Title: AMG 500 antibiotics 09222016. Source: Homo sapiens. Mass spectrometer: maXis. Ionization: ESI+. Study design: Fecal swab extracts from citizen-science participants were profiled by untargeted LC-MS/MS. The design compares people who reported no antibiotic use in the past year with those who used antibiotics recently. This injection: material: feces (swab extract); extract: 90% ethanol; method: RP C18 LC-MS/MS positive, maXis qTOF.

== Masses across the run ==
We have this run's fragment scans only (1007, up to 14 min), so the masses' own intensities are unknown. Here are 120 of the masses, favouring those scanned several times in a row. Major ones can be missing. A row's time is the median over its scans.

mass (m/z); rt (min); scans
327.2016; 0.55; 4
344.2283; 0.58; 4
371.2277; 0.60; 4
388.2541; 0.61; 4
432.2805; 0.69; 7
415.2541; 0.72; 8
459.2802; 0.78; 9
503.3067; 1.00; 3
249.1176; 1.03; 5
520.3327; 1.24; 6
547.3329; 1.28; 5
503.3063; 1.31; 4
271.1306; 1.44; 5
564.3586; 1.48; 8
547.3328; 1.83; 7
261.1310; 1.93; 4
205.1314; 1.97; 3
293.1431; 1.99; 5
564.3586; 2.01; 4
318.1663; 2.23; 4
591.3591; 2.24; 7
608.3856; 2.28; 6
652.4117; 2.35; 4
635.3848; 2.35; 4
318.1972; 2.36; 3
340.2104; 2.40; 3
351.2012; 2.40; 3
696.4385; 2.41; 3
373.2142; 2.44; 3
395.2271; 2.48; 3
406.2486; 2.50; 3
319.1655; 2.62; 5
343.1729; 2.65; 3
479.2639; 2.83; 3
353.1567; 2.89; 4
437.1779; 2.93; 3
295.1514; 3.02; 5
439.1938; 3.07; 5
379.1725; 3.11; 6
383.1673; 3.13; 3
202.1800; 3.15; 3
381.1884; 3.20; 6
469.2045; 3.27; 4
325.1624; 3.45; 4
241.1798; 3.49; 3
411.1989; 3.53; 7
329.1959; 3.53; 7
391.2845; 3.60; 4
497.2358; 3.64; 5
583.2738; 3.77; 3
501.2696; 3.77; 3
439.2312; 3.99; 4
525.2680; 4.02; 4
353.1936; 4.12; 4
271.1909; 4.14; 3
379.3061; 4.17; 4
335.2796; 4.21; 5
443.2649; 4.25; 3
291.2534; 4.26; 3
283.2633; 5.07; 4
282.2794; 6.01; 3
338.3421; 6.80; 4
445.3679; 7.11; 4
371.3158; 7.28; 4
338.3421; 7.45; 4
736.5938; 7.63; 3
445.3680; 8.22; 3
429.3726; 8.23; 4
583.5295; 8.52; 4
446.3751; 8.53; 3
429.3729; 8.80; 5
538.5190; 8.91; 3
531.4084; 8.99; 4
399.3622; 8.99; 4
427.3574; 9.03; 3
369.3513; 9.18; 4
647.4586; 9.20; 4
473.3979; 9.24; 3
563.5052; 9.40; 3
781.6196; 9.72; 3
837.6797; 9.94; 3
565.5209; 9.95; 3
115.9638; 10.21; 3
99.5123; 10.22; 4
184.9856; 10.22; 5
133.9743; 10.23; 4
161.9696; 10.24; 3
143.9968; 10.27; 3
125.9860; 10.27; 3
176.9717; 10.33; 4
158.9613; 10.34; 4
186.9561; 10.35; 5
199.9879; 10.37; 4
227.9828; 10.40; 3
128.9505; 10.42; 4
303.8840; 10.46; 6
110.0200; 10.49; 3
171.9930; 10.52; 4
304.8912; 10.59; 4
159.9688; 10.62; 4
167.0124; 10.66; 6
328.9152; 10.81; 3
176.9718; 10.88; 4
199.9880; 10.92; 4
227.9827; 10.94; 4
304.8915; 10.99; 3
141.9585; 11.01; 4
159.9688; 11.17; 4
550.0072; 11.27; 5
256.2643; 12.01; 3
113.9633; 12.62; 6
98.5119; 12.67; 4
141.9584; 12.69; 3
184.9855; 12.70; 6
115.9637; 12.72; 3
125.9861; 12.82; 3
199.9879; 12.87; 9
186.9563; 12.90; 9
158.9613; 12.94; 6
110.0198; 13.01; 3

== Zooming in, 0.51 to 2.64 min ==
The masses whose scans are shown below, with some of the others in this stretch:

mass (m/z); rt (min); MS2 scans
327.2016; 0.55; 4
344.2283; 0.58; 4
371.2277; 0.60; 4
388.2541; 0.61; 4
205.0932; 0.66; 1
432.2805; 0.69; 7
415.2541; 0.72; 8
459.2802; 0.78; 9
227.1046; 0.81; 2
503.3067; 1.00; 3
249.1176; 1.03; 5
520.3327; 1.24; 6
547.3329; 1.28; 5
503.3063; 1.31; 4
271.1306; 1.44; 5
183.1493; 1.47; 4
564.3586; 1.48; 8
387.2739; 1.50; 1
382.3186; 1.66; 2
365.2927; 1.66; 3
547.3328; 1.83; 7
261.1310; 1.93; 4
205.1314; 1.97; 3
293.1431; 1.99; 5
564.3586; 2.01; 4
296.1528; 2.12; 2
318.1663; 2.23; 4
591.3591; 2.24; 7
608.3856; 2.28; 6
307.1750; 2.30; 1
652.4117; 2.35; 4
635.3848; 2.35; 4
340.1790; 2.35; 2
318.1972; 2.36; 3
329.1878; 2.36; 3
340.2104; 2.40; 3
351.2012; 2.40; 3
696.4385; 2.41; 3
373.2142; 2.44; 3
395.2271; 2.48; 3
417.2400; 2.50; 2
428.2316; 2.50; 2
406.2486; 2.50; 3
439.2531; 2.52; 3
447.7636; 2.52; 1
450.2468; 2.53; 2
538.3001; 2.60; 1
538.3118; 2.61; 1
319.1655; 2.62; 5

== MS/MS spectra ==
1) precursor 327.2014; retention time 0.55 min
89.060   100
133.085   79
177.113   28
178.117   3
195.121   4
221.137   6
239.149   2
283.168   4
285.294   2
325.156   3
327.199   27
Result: [M+H]+ of C14H30O8: heptaethylene glycol, OCCOCCOCCOCCOCCOCCOCCO, or an isomer much like it. Likely class: Organooxygen compounds.
Assigned peaks: m/z 327.199 C14H31O8+ precursor | m/z 221.137 C10H21O5+ | m/z 195.121 C8H19O5+ | m/z 133.085 C6H13O3+ | m/z 89.060 C4H9O2+
Chance of each structure for C14H30O8 [M+H]+: heptaethylene glycol, OCCOCCOCCOCCOCCOCCOCCO: 48% | not listed: 52%

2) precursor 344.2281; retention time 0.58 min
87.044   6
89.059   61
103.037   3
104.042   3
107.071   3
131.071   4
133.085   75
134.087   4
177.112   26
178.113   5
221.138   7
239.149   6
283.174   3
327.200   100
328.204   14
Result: Elutes with scan 1, and the two masses fit one molecule, C14H30O8, as [M+H]+ there and [M+NH4]+ here. [M+NH4]+ of C14H30O8: heptaethylene glycol, OCCOCCOCCOCCOCCOCCOCCO, or an isomer much like it.
Assigned peaks: m/z 327.200 C14H31O8+ (loss of NH3) | m/z 239.149 C10H23O6+ | m/z 177.112 C8H17O4+ | m/z 133.085 C6H13O3+ | m/z 89.059 C4H9O2+ | m/z 87.044 C4H7O2+
Chance of each structure for C14H30O8 [M+NH4]+: heptaethylene glycol, OCCOCCOCCOCCOCCOCCOCCO: 47% | not listed: 53%

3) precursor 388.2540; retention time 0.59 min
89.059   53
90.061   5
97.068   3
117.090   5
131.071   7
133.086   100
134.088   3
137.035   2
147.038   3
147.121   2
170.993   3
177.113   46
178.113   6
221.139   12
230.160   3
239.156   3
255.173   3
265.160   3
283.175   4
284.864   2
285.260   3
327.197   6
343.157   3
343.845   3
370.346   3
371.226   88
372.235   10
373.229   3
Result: The ion is C16H38NO9+.
Assigned peaks: m/z 371.226 C16H35O9+ (loss of NH3) | m/z 283.175 C12H27O7+ | m/z 177.113 C11H15NO+• | m/z 133.086 C6H13O3+ | m/z 117.090 C6H13O2+ | m/z 89.059 C4H9O2+

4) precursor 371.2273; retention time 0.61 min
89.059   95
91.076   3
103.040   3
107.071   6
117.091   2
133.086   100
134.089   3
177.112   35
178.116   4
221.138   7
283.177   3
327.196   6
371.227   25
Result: The ion is C16H35O9+. Likely class: Organooxygen compounds.
Assigned peaks: m/z 371.227 C16H35O9+ precursor | m/z 221.138 C10H21O5+ | m/z 177.112 C8H17O4+ | m/z 133.086 C6H13O3+ | m/z 107.071 C4H11O3+ | m/z 89.059 C4H9O2+

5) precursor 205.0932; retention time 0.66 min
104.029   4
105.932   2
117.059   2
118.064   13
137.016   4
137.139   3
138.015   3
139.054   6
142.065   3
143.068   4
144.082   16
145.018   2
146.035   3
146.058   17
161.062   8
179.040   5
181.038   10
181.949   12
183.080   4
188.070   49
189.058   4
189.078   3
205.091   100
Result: No confident formula. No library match.

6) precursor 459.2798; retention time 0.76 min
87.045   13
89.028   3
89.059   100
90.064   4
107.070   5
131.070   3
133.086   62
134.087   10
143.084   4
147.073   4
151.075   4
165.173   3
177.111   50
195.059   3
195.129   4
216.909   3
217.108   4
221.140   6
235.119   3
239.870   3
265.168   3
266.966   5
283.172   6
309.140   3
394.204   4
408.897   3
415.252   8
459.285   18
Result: C20H42O11, [M+H]+: decaethylene glycol or an isomer (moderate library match). OCCOCCOCCOCCOCCOCCOCCOCCOCCOCCO.
Assigned peaks: m/z 415.252 C18H39O10+ (loss of C2H4O) | m/z 177.111 C8H17O4+ | m/z 133.086 C6H13O3+ | m/z 131.070 C6H11O3+ | m/z 107.070 C4H11O3+ | m/z 89.059 C4H9O2+

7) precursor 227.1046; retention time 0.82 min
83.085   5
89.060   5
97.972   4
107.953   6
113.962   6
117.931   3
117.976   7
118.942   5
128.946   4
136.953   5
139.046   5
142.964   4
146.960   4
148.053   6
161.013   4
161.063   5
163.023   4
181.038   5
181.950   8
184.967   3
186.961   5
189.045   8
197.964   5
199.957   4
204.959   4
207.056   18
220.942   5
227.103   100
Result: By mass alone: 89.060 C4H9O2+, 83.085 C6H11+. No confident formula. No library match.

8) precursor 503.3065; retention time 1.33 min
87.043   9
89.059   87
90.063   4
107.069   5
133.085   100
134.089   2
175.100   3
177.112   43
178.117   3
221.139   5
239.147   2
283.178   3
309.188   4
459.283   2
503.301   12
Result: [M+H]+ of undecaethylene glycol (C22H46O12); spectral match. OCCOCCOCCOCCOCCOCCOCCOCCOCCOCCOCCO.
Assigned peaks: m/z 503.301 C22H47O12+ precursor | m/z 239.147 C10H23O6+ (*OCCOCCOCCOCCOCCO) | m/z 177.112 C8H17O4+ (*CCOCCOCCOCCO) | m/z 133.085 C6H13O3+ (*CCOCCOCCO) | m/z 89.059 C4H9O2+ (*CCOCCO) | m/z 87.043 C4H7O2+

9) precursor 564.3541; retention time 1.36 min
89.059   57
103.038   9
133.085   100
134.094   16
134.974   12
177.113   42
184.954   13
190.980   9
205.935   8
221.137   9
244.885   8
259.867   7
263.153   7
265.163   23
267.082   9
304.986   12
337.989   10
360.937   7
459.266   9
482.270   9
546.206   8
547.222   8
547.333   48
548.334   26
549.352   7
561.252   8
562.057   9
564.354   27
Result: By mass alone: 103.038 C4H7O3+, 89.059 C4H9O2+. No confident formula. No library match.

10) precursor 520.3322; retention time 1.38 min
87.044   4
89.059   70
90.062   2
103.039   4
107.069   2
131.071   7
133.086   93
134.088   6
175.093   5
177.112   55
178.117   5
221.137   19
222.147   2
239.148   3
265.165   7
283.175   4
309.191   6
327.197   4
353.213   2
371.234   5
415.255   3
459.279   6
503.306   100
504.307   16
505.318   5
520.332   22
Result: Appears at about the same time as scan 8, and together they fit one molecule, C22H46O12, as [M+H]+ there and [M+NH4]+ here. Tentative: undecaethylene glycol (C22H46O12, [M+NH4]+), OCCOCCOCCOCCOCCOCCOCCOCCOCCOCCOCCO, or a close isomer.
Assigned peaks: m/z 520.332 C22H50NO12+ precursor | m/z 503.306 C22H47O12+ (loss of NH3) | m/z 221.137 C10H21O5+ | m/z 177.112 C8H17O4+ | m/z 133.086 C6H13O3+ | m/z 131.071 C6H11O3+ | m/z 89.059 C4H9O2+ | m/z 87.044 C4H7O2+

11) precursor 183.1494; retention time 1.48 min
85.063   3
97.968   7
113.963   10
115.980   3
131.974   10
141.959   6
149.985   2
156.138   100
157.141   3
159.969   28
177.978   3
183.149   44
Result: Ion C10H19N2O+, likely [M+H]+ of C10H18N2O; structure open.
Assigned peaks: m/z 183.149 C10H19N2O+ precursor | m/z 156.138 C9H18NO+ (loss of HCN)

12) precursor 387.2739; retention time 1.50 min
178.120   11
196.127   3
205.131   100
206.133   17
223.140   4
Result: The ion is C20H36N4NaO2+.
Assigned peaks: m/z 205.131 C10H18N2NaO+ | m/z 178.120 C9H17NNaO+

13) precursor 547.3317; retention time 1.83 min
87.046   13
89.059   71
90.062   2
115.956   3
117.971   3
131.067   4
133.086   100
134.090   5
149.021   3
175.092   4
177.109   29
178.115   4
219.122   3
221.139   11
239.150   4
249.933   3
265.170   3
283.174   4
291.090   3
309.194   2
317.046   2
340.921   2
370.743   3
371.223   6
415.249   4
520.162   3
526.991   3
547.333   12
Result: [M+H]+ of C24H50O13, probably dodecaethylene glycol, OCCOCCOCCOCCOCCOCCOCCOCCOCCOCCOCCOCCO. This scan alone may not settle the call.
Assigned peaks: m/z 547.333 C24H51O13+ precursor | m/z 283.174 C12H27O7+ (*OCCOCCOCCOCCOCCOCCO) | m/z 221.139 C10H21O5+ (*CCOCCOCCOCCOCCO) | m/z 133.086 C6H13O3+ (*CCOCCOCCO) | m/z 89.059 C4H9O2+ (*CCOCCO)
Chance of each structure for C24H50O13 [M+H]+: dodecaethylene glycol, OCCOCCOCCOCCOCCOCCOCCOCCOCCOCCOCCOCCO: 78% | not listed: 22%

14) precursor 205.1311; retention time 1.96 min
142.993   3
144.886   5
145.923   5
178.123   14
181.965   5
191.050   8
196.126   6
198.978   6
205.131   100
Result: Ion formula probably C10H18N2NaO+. This scan alone may not settle the call.

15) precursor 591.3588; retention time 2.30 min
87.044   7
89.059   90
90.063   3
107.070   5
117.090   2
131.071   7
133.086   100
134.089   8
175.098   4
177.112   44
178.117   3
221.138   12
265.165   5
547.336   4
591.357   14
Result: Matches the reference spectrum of HO-PEG13-OH. Formula C26H54O14, ion [M+H]+, structure OCCOCCOCCOCCOCCOCCOCCOCCOCCOCCOCCOCCOCCO.
Assigned peaks: m/z 591.357 C26H55O14+ precursor | m/z 221.138 C10H21O5+ (*CCOCCOCCOCCOCCO) | m/z 177.112 C8H17O4+ (*CCOCCOCCOCCO) | m/z 133.086 C6H13O3+ (*CCOCCOCCO) | m/z 117.090 C6H13O2+ | m/z 89.059 C4H9O2+ (*CCOCCO) | m/z 87.044 C4H7O2+

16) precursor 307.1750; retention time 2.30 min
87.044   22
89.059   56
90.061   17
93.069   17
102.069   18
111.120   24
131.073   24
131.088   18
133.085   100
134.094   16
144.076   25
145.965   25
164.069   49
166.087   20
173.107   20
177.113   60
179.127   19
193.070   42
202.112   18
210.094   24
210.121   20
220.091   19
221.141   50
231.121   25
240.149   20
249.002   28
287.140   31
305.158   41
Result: By mass alone: 93.069 C7H9+, 89.059 C4H9O2+, 87.044 C4H7O2+. No confident formula. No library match.

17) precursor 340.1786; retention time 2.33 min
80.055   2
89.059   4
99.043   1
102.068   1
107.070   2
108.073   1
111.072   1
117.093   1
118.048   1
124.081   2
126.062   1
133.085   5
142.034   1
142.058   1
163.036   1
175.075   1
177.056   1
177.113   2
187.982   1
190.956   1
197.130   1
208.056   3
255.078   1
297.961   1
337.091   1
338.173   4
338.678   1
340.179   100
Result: By mass alone: 107.070 C4H11O3+, 89.059 C4H9O2+. No confident formula. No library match.

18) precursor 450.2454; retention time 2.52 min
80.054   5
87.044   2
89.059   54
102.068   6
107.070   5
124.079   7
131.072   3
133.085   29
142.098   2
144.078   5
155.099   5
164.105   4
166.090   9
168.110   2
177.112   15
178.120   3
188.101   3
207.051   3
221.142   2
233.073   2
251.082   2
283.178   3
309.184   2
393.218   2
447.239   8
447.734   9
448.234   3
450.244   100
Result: By mass alone: 107.070 C4H11O3+, 89.059 C4H9O2+. No confident formula. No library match.

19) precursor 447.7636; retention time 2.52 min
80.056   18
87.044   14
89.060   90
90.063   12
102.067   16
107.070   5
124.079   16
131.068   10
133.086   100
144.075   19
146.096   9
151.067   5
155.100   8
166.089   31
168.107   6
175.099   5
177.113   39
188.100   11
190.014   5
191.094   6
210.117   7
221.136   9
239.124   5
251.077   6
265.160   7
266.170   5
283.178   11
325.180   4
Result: By mass alone: 146.096 C10H12N+, 144.075 C5H10N3O2+, 133.086 C6H13O3+, 107.070 C4H11O3+, 89.060 C4H9O2+, 87.044 C4H7O2+. No confident formula. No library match.

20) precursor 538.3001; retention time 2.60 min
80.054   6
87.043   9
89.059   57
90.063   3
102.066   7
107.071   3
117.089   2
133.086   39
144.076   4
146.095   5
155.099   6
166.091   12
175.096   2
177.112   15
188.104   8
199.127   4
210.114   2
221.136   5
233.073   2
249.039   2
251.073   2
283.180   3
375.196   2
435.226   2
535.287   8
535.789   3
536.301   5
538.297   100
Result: By mass alone: 133.086 C6H13O3+, 89.059 C4H9O2+, 87.043 C4H7O2+. No confident formula. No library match.

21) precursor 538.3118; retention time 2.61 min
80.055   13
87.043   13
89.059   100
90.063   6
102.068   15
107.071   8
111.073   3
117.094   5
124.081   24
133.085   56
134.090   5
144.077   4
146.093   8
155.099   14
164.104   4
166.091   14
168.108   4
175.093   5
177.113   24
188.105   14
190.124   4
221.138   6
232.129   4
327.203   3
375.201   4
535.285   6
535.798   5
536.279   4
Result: By mass alone: 107.071 C4H11O3+, 89.059 C4H9O2+, 87.043 C4H7O2+. No confident formula. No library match.

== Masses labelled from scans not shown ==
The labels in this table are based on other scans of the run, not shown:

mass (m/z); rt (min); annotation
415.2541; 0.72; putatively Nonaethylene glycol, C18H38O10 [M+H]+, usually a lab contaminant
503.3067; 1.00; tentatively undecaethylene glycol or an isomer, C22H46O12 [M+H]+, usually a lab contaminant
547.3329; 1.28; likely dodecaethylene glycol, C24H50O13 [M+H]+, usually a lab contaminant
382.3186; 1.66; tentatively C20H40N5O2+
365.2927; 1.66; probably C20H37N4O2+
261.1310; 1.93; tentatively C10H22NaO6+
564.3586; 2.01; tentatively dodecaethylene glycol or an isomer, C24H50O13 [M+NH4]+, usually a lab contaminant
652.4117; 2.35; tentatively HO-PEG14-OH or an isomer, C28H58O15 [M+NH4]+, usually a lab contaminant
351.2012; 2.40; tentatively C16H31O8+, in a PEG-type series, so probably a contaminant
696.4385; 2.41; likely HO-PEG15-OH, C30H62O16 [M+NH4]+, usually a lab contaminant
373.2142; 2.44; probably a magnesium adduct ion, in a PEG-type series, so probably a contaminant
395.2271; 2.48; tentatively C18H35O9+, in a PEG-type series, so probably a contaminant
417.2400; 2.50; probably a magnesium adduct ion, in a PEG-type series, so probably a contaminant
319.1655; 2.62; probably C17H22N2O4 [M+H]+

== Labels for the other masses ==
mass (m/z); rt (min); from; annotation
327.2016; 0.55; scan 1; heptaethylene glycol or an isomer, C14H30O8 [M+H]+, usually a lab contaminant
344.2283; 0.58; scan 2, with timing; probably [M+NH4]+ of the molecule that gives 327.2016 (heptaethylene glycol or an isomer), usually a lab contaminant
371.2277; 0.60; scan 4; C16H35O9+, in a PEG-type series, so probably a contaminant
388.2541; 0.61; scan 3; C16H38NO9+
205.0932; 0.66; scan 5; unlabelled
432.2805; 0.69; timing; probably [M+NH4]+ of the molecule that gives 415.2541 (putatively Nonaethylene glycol), usually a lab contaminant
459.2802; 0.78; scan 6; tentatively decaethylene glycol or an isomer, C20H42O11 [M+H]+, usually a lab contaminant
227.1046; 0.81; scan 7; unlabelled
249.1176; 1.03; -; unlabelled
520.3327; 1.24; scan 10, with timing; probably [M+NH4]+ of the molecule that gives 503.3063 (putatively undecaethylene glycol), usually a lab contaminant
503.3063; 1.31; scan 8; putatively undecaethylene glycol, C22H46O12 [M+H]+, usually a lab contaminant
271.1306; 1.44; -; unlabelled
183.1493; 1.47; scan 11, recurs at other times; probably C10H18N2O [M+H]+ (perhaps background, or a peak's tail)
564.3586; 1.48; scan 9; unlabelled
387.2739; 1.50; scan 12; C20H36N4NaO2+
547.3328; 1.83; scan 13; likely dodecaethylene glycol, C24H50O13 [M+H]+, usually a lab contaminant
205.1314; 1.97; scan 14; tentatively C10H18N2NaO+
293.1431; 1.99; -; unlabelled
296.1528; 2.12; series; probably a PEG-type polymer or detergent, in a series 44.026 Da apart in neutral mass
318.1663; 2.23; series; probably a PEG-type polymer or detergent, in a series 44.026 Da apart in neutral mass
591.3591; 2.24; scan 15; putatively HO-PEG13-OH, C26H54O14 [M+H]+, usually a lab contaminant
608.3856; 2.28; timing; probably [M+NH4]+ of the molecule that gives 591.3591 (putatively HO-PEG13-OH), usually a lab contaminant
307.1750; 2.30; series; probably a PEG-type polymer or detergent, in a series 44.026 Da apart in neutral mass
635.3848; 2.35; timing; probably [M+H]+ of the molecule that gives 652.4117 (tentatively HO-PEG14-OH or an isomer), usually a lab contaminant
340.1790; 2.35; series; probably a PEG-type polymer or detergent, in a series 44.026 Da apart in neutral mass
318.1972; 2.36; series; probably a PEG-type polymer or detergent, in a series 44.026 Da apart in neutral mass
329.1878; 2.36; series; probably a PEG-type polymer or detergent, in a series 44.026 Da apart in neutral mass
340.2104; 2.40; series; probably a PEG-type polymer or detergent, in a series 44.026 Da apart in neutral mass
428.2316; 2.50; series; probably a PEG-type polymer or detergent, in a series 44.026 Da apart in neutral mass
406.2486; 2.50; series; probably a PEG-type polymer or detergent, in a series 44.026 Da apart in neutral mass
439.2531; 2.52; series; probably a PEG-type polymer or detergent, in a series 44.026 Da apart in neutral mass
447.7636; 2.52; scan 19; unlabelled
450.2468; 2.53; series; probably a PEG-type polymer or detergent, in a series 44.026 Da apart in neutral mass
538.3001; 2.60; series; probably a PEG-type polymer or detergent, in a series 44.026 Da apart in neutral mass
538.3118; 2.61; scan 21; unlabelled

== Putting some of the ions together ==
- At 0.55 min, 2 masses probably come from one molecule, heptaethylene glycol or an isomer (C14H30O8), usually a lab contaminant: 327.2016 [M+H]+ and 344.2283 [M+NH4]+.
- At 0.72 min, 2 masses probably come from one molecule, putatively Nonaethylene glycol (C18H38O10), usually a lab contaminant: 415.2541 [M+H]+ and 432.2805 [M+NH4]+.
- At 1.31 min, 2 masses probably come from one molecule, putatively undecaethylene glycol (C22H46O12), usually a lab contaminant: 503.3063 [M+H]+ and 520.3327 [M+NH4]+.
- At 2.24 min, 2 masses probably come from one molecule, putatively HO-PEG13-OH (C26H54O14), usually a lab contaminant: 591.3591 [M+H]+ and 608.3856 [M+NH4]+.
- At 2.35 min, 2 masses probably come from one molecule, tentatively HO-PEG14-OH or an isomer (C28H58O15), usually a lab contaminant: 652.4117 [M+NH4]+ and 635.3848 [M+H]+.